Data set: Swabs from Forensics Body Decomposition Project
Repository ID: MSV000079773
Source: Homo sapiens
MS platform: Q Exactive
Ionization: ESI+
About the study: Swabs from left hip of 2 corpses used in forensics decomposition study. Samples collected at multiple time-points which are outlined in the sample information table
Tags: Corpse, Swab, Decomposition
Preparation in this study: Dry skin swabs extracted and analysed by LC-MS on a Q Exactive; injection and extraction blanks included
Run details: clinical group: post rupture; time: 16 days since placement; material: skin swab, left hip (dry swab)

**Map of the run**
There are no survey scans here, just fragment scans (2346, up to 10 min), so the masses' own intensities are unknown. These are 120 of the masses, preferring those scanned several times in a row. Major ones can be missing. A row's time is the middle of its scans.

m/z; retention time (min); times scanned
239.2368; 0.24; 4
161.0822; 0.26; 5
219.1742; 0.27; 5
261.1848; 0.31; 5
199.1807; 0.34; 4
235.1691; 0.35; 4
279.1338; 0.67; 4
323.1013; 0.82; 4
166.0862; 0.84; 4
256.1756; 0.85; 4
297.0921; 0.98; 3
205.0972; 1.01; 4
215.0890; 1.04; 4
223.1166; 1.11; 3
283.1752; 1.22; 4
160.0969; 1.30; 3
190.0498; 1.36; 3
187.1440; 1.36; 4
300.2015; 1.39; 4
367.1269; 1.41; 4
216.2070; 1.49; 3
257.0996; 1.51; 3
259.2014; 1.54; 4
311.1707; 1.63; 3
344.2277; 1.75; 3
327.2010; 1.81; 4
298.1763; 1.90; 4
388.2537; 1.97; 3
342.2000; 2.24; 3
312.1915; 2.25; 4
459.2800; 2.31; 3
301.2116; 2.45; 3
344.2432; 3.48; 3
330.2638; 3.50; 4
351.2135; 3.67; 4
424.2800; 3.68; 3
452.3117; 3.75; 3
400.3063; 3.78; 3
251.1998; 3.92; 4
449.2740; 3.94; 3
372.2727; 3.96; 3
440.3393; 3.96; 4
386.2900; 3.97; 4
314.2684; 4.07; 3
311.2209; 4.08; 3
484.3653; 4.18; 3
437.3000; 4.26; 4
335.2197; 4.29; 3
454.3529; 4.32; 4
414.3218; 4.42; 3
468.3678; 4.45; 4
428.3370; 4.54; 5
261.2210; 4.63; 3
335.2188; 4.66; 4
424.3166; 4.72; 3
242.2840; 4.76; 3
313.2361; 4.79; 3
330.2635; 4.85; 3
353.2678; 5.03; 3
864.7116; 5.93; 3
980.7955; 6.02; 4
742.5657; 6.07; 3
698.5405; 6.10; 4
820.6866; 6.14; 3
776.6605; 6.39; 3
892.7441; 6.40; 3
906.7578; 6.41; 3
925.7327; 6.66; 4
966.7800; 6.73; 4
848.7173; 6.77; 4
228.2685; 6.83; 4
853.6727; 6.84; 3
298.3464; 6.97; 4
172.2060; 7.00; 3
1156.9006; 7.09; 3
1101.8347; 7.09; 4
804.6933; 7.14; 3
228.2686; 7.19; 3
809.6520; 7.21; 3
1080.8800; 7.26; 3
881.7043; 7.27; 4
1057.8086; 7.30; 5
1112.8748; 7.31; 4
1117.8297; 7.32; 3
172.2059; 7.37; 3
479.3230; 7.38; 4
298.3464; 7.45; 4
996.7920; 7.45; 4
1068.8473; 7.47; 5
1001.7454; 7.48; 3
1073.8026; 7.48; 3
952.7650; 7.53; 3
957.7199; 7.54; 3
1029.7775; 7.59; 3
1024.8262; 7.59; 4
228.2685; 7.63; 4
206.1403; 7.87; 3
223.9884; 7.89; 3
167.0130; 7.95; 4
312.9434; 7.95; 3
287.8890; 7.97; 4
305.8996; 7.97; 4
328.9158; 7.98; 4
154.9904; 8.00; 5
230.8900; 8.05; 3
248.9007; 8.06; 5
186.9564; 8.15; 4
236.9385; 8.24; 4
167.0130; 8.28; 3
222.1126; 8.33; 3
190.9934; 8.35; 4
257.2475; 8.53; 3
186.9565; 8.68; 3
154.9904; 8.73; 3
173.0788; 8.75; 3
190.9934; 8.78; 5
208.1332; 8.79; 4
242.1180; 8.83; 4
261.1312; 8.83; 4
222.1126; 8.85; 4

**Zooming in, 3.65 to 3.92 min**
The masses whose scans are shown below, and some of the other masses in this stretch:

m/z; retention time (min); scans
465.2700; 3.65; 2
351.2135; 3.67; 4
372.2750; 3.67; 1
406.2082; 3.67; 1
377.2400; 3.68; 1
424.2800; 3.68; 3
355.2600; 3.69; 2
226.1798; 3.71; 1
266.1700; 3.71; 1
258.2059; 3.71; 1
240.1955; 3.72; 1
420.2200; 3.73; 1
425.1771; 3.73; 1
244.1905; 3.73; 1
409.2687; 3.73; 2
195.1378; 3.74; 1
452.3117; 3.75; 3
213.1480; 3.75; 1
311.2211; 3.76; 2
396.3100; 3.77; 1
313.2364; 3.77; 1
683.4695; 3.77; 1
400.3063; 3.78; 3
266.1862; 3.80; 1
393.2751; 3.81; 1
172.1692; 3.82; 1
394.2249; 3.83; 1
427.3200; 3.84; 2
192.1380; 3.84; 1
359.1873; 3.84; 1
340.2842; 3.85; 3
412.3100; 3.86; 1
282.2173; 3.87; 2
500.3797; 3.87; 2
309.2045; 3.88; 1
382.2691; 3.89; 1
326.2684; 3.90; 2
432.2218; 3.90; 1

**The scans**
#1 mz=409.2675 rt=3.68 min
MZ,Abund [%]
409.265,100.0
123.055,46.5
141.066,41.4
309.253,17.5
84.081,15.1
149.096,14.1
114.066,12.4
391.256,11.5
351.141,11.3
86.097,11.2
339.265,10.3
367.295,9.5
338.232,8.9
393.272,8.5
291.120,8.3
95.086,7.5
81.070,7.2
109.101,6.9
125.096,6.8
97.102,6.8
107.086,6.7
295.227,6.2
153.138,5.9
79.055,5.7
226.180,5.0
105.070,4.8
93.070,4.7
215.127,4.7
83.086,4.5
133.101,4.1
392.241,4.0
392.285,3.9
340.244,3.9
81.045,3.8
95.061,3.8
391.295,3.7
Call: Tentative formulas, best first: C22H37N2O5+ 0.64. Under C22H37N2O5+: fragment formulas: 339.265 C19H35N2O3+, 338.232 C19H32NO4+, 309.253 C18H33N2O2+, 295.227 C18H31O3+, 226.180 C13H24NO2+, 215.127 C11H19O4+, 153.138 C9H17N2+, 149.096 C10H13O+, 141.066 C6H9N2O2+, 133.101 C10H13+, 125.096 C8H13O+, 123.055 C6H7N2O+, 109.101 C8H13+, 107.086 C8H11+, 105.070 C8H9+, 97.102 C7H13+, 95.086 C7H11+, 95.061 C5H7N2+, 93.070 C7H9+, 86.097 C5H12N+, 84.081 C5H10N+, 83.086 C6H11+, 81.070 C6H9+, 81.045 C4H5N2+, 79.055 C6H7+.

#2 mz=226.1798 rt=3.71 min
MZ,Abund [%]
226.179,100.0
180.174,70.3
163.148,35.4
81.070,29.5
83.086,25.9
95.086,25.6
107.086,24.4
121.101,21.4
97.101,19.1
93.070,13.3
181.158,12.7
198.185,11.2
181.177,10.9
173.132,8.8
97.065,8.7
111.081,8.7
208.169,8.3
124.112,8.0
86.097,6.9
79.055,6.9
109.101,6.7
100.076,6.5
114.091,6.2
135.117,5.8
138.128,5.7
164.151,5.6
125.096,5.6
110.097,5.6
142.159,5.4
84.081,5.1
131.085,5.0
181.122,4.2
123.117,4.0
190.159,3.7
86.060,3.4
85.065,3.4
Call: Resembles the [M+H-H2O]+ spectrum of Brassylic acid (O=C(O)CCCCCCCCCCCC(=O)O, m/z 227.1642); the precursor differs by +HN -O. That gives C13H24NO2+. Reads as O replaced by NH (such as acid to amide). Treat the relationship as a lead only.
Annotated peaks: 226.179: C13H24NO2+ (precursor); 208.169: C13H22NO+; 190.159: C13H20N+; 181.158: C12H21O+; 180.174: C12H22N+; 173.132: C13H17+; 163.148: C12H19+; 138.128: C9H16N+; 135.117: C10H15+; 131.085: C10H11+; 125.096: C8H13O+; 124.112: C8H14N+; 123.117: C9H15+; 121.101: C9H13+; 114.091: C6H12NO+; 111.081: C7H11O+; 110.097: C7H12N+; 109.101: C8H13+; 107.086: C8H11+; 100.076: C5H10NO+; 97.101: C7H13+; 97.065: C6H9O+; 95.086: C7H11+; 93.070: C7H9+; 85.065: C5H9O+; 84.081: C5H10N+; 83.086: C6H11+; 81.070: C6H9+; 79.055: C6H7+

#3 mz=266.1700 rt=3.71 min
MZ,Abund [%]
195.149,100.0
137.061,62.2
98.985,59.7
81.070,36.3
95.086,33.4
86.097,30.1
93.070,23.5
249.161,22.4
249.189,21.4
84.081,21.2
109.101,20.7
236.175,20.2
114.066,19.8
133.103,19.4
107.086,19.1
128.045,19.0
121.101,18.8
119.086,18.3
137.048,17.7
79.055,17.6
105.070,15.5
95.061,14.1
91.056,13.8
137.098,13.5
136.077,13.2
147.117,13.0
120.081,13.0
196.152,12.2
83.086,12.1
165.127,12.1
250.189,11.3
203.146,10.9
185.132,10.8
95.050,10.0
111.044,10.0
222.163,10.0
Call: Fragments with one fitting formula: 147.117 C11H15+, 121.101 C9H13+, 120.081 C8H10N+, 119.086 C9H11+, 109.101 C8H13+, 107.086 C8H11+, 105.070 C8H9+, 95.086 C7H11+, 95.061 C5H7N2+, 93.070 C7H9+, 86.097 C5H12N+, 84.081 C5H10N+, 83.086 C6H11+, 81.070 C6H9+, 79.055 C6H7+.

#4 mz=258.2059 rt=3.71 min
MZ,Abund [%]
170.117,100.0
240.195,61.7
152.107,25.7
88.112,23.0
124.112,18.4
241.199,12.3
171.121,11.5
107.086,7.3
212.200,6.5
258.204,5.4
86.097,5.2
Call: Likely formula C14H27NO3 ([M+H]+, ion C14H28NO3+). Confidence 0.99.
Annotated peaks: 258.204: C14H28NO3+ (precursor); 240.195: C14H26NO2+; 212.200: C13H26NO+; 170.117: C9H16NO2+; 124.112: C8H14N+; 107.086: C8H11+; 88.112: C5H14N+; 86.097: C5H12N+
Ranked candidates for C14H27NO3 [M+H]+: 0.26 9-oxo-9-(pentylamino)nonanoic acid, CCCCCNC(=O)CCCCCCCC(=O)O; 0.07 CCC(C)CNC(=O)CCCCCCCC(=O)O (in silico); 0.67 none of these

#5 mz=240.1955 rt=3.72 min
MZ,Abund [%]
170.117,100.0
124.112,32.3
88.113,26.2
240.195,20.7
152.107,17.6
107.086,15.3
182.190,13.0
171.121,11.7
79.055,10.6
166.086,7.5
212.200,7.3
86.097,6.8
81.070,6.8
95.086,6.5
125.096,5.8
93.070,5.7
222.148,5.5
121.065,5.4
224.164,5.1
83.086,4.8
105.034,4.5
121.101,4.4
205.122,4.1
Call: Appears at about the same time as scan 4, and together they fit one molecule, C14H27NO3, as [M+H]+ there and [M+H-H2O]+ here. The ion is then C14H26NO2+.
Annotated peaks: 240.195: C14H26NO2+ (precursor); 224.164: C13H22NO2+; 212.200: C13H26NO+; 182.190: C12H24N+; 170.117: C9H16NO2+; 152.107: C9H14NO+; 125.096: C8H13O+; 124.112: C8H14N+; 121.101: C9H13+; 121.065: C8H9O+; 107.086: C8H11+; 105.034: C7H5O+; 95.086: C7H11+; 93.070: C7H9+; 88.113: C5H14N+; 86.097: C5H12N+; 83.086: C6H11+; 81.070: C6H9+; 79.055: C6H7+
Ranked candidates for C14H27NO3 [M+H-H2O]+: 0.09 9-oxo-9-(pentylamino)nonanoic acid, CCCCCNC(=O)CCCCCCCC(=O)O; 0.05 CCC(C)CNC(=O)CCCCCCCC(=O)O (in silico); 0.86 none of these

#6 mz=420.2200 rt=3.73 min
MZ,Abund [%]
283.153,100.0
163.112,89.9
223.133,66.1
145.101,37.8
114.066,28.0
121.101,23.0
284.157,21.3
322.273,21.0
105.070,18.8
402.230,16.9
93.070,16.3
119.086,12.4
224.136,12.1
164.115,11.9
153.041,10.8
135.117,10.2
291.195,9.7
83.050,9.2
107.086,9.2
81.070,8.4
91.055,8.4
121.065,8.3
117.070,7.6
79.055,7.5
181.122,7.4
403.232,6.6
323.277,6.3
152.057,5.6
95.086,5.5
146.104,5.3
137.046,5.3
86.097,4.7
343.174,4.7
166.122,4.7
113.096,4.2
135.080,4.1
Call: Likely formula C19H30O9 ([M+NH4]+, ion C19H34NO9+). Confidence 0.96.
Annotated peaks: 343.174: C17H27O7+; 291.195: C18H27O3+; 283.153: C15H23O5+; 223.133: C13H19O3+; 181.122: C11H17O2+; 166.122: C10H16NO+; 163.112: C11H15O+; 153.041: C4H9O6+; 152.057: C4H10NO5+; 145.101: C11H13+; 135.117: C10H15+; 135.080: C9H11O+; 121.101: C9H13+; 121.065: C8H9O+; 119.086: C9H11+; 117.070: C9H9+; 113.096: C7H13O+; 107.086: C8H11+; 105.070: C8H9+; 95.086: C7H11+; 93.070: C7H9+; 91.055: C7H7+; 83.050: C5H7O+; 81.070: C6H9+; 79.055: C6H7+
Ranked candidates for C19H30O9 [M+NH4]+: 0.07 CC(=O)OCC(OC(C)=O)C(OC(C)=O)C1OC(C)(C)CC(OC(C)=O)C1C; 0.03 CCC(OC(C)=O)C(C)C1OC(OC(C)=O)(C(=O)OC)CC(OC(C)=O)C1C; 0.90 none of these

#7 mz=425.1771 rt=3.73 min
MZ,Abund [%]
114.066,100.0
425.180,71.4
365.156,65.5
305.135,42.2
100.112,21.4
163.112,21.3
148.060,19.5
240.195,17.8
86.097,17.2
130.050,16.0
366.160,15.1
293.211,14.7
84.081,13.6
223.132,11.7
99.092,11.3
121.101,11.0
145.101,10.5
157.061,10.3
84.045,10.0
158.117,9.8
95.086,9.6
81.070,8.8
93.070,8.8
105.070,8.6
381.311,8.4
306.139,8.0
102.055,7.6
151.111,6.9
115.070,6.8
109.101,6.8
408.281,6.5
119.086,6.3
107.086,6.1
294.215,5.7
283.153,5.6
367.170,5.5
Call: Elutes with scan 6, and together they fit one molecule, C19H30O9, as [M+NH4]+ there and [M+Na]+ here. Going by this scan only: Precursor loses C2H4O2 to 365.156. Fragments with one fitting formula: 157.061 C6H9N2O3+, 145.101 C11H13+, 130.050 C5H8NO3+, 121.101 C9H13+, 119.086 C9H11+, 109.101 C8H13+, 107.086 C8H11+, 105.070 C8H9+, 102.055 C4H8NO2+, 100.112 C6H14N+, 99.092 C5H11N2+, 95.086 C7H11+, 93.070 C7H9+, 86.097 C5H12N+, 84.081 C5H10N+, 84.045 C4H6NO+, 81.070 C6H9+. Tentative formulas, best first: C17H25N6O7+ 0.08.

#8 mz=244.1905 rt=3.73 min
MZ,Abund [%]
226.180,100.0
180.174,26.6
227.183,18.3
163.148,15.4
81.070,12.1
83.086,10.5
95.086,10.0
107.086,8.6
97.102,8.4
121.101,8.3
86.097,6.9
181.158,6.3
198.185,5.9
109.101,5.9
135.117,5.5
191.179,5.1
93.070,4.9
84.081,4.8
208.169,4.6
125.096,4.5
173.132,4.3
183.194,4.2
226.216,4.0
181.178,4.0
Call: Likely formula C13H25NO3 ([M+H]+, ion C13H26NO3+). Confidence 0.95.
Annotated peaks: 226.180: C13H24NO2+; 208.169: C13H22NO+; 198.185: C12H24NO+; 181.158: C12H21O+; 180.174: C12H22N+; 173.132: C13H17+; 163.148: C12H19+; 135.117: C10H15+; 125.096: C8H13O+; 121.101: C9H13+; 109.101: C8H13+; 107.086: C8H11+; 97.102: C7H13+; 95.086: C7H11+; 93.070: C7H9+; 86.097: C5H12N+; 84.081: C5H10N+; 83.086: C6H11+; 81.070: C6H9+
Ranked candidates for C13H25NO3 [M+H]+: 0.21 13-amino-13-oxotridecanoic acid, NC(=O)CCCCCCCCCCCC(=O)O (in silico); 0.79 none of these

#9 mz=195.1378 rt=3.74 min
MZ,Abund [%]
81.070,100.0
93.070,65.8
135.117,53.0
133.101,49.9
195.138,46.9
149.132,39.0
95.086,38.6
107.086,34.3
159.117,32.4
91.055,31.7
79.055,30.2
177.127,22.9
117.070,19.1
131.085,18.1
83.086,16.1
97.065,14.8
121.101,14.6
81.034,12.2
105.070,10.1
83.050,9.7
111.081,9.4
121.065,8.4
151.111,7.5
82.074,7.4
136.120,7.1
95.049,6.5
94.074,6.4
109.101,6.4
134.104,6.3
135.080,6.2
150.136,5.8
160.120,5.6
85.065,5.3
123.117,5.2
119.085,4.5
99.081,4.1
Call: Composition C12H19O2+; not identified further. Confidence 1.00.
Annotated peaks: 195.138: C12H19O2+ (precursor); 177.127: C12H17O+; 159.117: C12H15+; 151.111: C10H15O+; 149.132: C11H17+; 135.117: C10H15+; 135.080: C9H11O+; 133.101: C10H13+; 131.085: C10H11+; 123.117: C9H15+; 121.101: C9H13+; 121.065: C8H9O+; 119.085: C9H11+; 117.070: C9H9+; 111.081: C7H11O+; 109.101: C8H13+; 107.086: C8H11+; 105.070: C8H9+; 99.081: C6H11O+; 97.065: C6H9O+; 95.086: C7H11+; 95.049: C6H7O+; 93.070: C7H9+; 91.055: C7H7+; 85.065: C5H9O+; 83.086: C6H11+; 83.050: C5H7O+; 81.070: C6H9+; 81.034: C5H5O+; 79.055: C6H7+

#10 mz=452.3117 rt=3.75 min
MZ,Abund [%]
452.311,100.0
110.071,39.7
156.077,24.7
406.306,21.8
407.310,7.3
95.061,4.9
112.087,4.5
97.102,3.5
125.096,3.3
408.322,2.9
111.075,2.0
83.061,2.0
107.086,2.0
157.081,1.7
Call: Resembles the [M+H]+ spectrum of FA 18:2 amide of histidine (m/z 418.3064); the precursor differs by +H2O2. Likely C24H41N3O5, observed as [M+H]+. Most simply two hydroxyls across a double bond, position undetermined. The link is tentative.
Annotated peaks: 452.311: C24H42N3O5+ (precursor); 406.306: C23H40N3O3+; 156.077: C6H10N3O2+; 112.087: C5H10N3+; 110.071: C5H8N3+; 95.061: C5H7N2+; 83.061: C4H7N2+

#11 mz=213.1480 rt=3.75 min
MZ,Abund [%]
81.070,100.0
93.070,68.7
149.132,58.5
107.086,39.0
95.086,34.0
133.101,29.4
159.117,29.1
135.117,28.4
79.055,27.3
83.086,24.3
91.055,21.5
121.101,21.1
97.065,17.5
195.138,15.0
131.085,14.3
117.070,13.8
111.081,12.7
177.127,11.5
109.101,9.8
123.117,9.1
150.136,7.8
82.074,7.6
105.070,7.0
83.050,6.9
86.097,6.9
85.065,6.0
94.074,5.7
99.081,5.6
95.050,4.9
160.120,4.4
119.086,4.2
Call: Composition C12H21O3+; not identified further. Confidence 1.00.
Annotated peaks: 195.138: C12H19O2+; 177.127: C12H17O+; 159.117: C12H15+; 149.132: C11H17+; 135.117: C10H15+; 133.101: C10H13+; 131.085: C10H11+; 123.117: C9H15+; 121.101: C9H13+; 119.086: C9H11+; 117.070: C9H9+; 111.081: C7H11O+; 109.101: C8H13+; 107.086: C8H11+; 105.070: C8H9+; 99.081: C6H11O+; 97.065: C6H9O+; 95.086: C7H11+; 95.050: C6H7O+; 93.070: C7H9+; 91.055: C7H7+; 85.065: C5H9O+; 83.086: C6H11+; 83.050: C5H7O+; 81.070: C6H9+; 79.055: C6H7+

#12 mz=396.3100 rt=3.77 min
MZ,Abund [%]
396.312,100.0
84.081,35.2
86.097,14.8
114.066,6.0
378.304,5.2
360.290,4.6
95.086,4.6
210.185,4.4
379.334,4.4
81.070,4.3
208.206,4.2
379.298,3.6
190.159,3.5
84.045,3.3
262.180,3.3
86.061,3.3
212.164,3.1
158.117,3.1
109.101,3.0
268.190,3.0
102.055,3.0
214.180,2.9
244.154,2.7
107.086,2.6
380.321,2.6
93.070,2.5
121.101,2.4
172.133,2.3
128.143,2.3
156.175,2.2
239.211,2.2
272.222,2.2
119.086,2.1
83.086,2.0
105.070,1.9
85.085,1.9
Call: Best ion formula, uncertain: C23H42NO4+. Confidence 0.65.
Annotated peaks: 396.312: C23H42NO4+ (precursor); 360.290: C23H38NO2+; 272.222: C15H30NO3+; 268.190: C15H26NO3+; 244.154: C12H22NO4+; 214.180: C12H24NO2+; 212.164: C12H22NO2+; 210.185: C13H24NO+; 208.206: C14H26N+; 190.159: C13H20N+; 172.133: C9H18NO2+; 158.117: C8H16NO2+; 156.175: C10H22N+; 128.143: C8H18N+; 121.101: C9H13+; 119.086: C9H11+; 109.101: C8H13+; 107.086: C8H11+; 105.070: C8H9+; 102.055: C4H8NO2+; 95.086: C7H11+; 93.070: C7H9+; 86.097: C5H12N+; 86.061: C4H8NO+; 84.081: C5H10N+; 84.045: C4H6NO+; 83.086: C6H11+; 81.070: C6H9+

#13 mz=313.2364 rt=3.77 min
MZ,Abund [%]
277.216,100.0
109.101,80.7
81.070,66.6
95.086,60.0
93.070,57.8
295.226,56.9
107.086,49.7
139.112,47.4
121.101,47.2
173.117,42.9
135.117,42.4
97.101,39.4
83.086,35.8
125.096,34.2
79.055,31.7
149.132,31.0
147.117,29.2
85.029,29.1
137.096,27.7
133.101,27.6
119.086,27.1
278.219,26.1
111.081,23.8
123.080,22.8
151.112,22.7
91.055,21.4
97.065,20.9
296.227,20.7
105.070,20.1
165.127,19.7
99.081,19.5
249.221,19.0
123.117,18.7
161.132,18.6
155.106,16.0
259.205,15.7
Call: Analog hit: FA 18:2;O3 | [M+H-H2O]+ | delta +2.0157 | +H2. That gives C18H33O4+. The formula is firmer than the structure.
Annotated peaks: 295.226: C18H31O3+; 277.216: C18H29O2+; 259.205: C18H27O+; 165.127: C11H17O+; 161.132: C12H17+; 151.112: C10H15O+; 149.132: C11H17+; 147.117: C11H15+; 139.112: C9H15O+; 137.096: C9H13O+; 135.117: C10H15+; 133.101: C10H13+; 125.096: C8H13O+; 123.117: C9H15+; 123.080: C8H11O+; 121.101: C9H13+; 119.086: C9H11+; 111.081: C7H11O+; 109.101: C8H13+; 107.086: C8H11+; 105.070: C8H9+; 99.081: C6H11O+; 97.101: C7H13+; 97.065: C6H9O+; 95.086: C7H11+; 93.070: C7H9+; 91.055: C7H7+; 83.086: C6H11+; 81.070: C6H9+; 79.055: C6H7+

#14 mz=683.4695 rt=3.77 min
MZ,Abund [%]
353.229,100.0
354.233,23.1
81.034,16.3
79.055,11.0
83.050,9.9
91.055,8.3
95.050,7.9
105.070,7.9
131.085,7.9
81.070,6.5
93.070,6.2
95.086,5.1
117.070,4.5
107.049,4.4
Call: Fragments with one fitting formula: 131.085 C10H11+, 105.070 C8H9+, 95.086 C7H11+, 95.050 C6H7O+, 93.070 C7H9+, 91.055 C7H7+, 83.050 C5H7O+, 81.070 C6H9+, 81.034 C5H5O+, 79.055 C6H7+. Tentative formulas, best first: C36H68NaO10+ 0.22.

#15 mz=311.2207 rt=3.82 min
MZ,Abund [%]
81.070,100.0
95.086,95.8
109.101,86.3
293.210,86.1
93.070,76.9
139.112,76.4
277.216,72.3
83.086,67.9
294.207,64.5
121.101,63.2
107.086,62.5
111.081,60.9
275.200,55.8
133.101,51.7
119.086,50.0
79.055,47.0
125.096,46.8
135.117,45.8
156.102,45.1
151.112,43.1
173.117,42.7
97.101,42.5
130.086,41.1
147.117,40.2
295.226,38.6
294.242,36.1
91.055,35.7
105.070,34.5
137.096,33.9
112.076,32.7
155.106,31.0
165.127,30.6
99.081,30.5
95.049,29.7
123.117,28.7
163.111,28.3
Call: Composition C18H31O4+; not identified further. Confidence 1.00. Class: Fatty Acyls.
Annotated peaks: 293.210: C18H29O3+; 275.200: C18H27O2+; 173.117: C9H17O3+; 165.127: C11H17O+; 163.111: C11H15O+; 155.106: C9H15O2+; 151.112: C10H15O+; 147.117: C11H15+; 139.112: C9H15O+; 137.096: C9H13O+; 135.117: C10H15+; 133.101: C10H13+; 125.096: C8H13O+; 123.117: C9H15+; 121.101: C9H13+; 119.086: C9H11+; 111.081: C7H11O+; 109.101: C8H13+; 107.086: C8H11+; 105.070: C8H9+; 99.081: C6H11O+; 97.101: C7H13+; 95.086: C7H11+; 95.049: C6H7O+; 93.070: C7H9+; 91.055: C7H7+; 83.086: C6H11+; 81.070: C6H9+; 79.055: C6H7+

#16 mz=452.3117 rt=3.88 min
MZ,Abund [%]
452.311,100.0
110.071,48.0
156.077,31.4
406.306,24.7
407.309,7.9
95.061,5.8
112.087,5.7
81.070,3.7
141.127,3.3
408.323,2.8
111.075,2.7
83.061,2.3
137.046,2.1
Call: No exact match. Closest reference: FA 18:2 amide of histidine ([M+H]+ 418.3064), shifted by +34.0055 (+H2O2). Likely C24H41N3O5, observed as [M+H]+. Most simply two hydroxyls across a double bond, position undetermined. The formula is firmer than the structure.
Annotated peaks: 452.311: C24H42N3O5+ (precursor); 406.306: C23H40N3O3+; 156.077: C6H10N3O2+; 112.087: C5H10N3+; 110.071: C5H8N3+; 95.061: C5H7N2+; 83.061: C4H7N2+; 81.070: C6H9+

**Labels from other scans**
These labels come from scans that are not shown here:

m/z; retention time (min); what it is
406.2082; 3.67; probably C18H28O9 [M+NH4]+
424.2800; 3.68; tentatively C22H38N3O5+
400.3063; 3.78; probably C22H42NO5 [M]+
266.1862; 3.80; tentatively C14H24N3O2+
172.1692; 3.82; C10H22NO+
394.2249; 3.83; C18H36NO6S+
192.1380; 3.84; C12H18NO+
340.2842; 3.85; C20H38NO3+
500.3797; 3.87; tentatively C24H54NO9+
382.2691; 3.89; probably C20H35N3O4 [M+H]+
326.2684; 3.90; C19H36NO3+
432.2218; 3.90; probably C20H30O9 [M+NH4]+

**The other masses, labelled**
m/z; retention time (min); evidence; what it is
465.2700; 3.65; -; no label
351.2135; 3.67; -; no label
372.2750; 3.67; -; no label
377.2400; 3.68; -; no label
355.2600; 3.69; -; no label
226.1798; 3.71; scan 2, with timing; probably [M+H-H2O]+ of the molecule that gives 244.1905 (C13H25NO3)
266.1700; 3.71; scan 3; no label
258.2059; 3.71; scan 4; probably C14H27NO3 [M+H]+
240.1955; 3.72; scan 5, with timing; probably [M+H-H2O]+ of the molecule that gives 258.2059 (C14H27NO3)
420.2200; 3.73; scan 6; probably C19H30O9 [M+NH4]+
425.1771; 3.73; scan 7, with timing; probably [M+Na]+ of the molecule that gives 420.2200 (C19H30O9)
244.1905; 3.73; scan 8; probably C13H25NO3 [M+H]+
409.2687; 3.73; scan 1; no label
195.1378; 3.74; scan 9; C12H19O2+
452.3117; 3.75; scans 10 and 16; probably C24H41N3O5 [M+H]+
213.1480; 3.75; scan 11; C12H21O3+
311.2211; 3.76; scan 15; C18H31O4+
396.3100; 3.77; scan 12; tentatively C23H42NO4+
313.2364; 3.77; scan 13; C18H33O4+
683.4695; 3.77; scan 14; no label
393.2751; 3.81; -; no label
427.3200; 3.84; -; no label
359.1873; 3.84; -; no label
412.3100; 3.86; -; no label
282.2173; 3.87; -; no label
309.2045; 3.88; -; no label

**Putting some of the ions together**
- At 3.71 min, 2 masses probably come from one molecule, C14H27NO3: 258.2059 [M+H]+ and 240.1955 [M+H-H2O]+.
- At 3.73 min, 2 masses probably come from one molecule, C19H30O9: 420.2200 [M+NH4]+ and 425.1771 [M+Na]+.
- At 3.73 min, 2 masses probably come from one molecule, C13H25NO3: 244.1905 [M+H]+ and 226.1798 [M+H-H2O]+.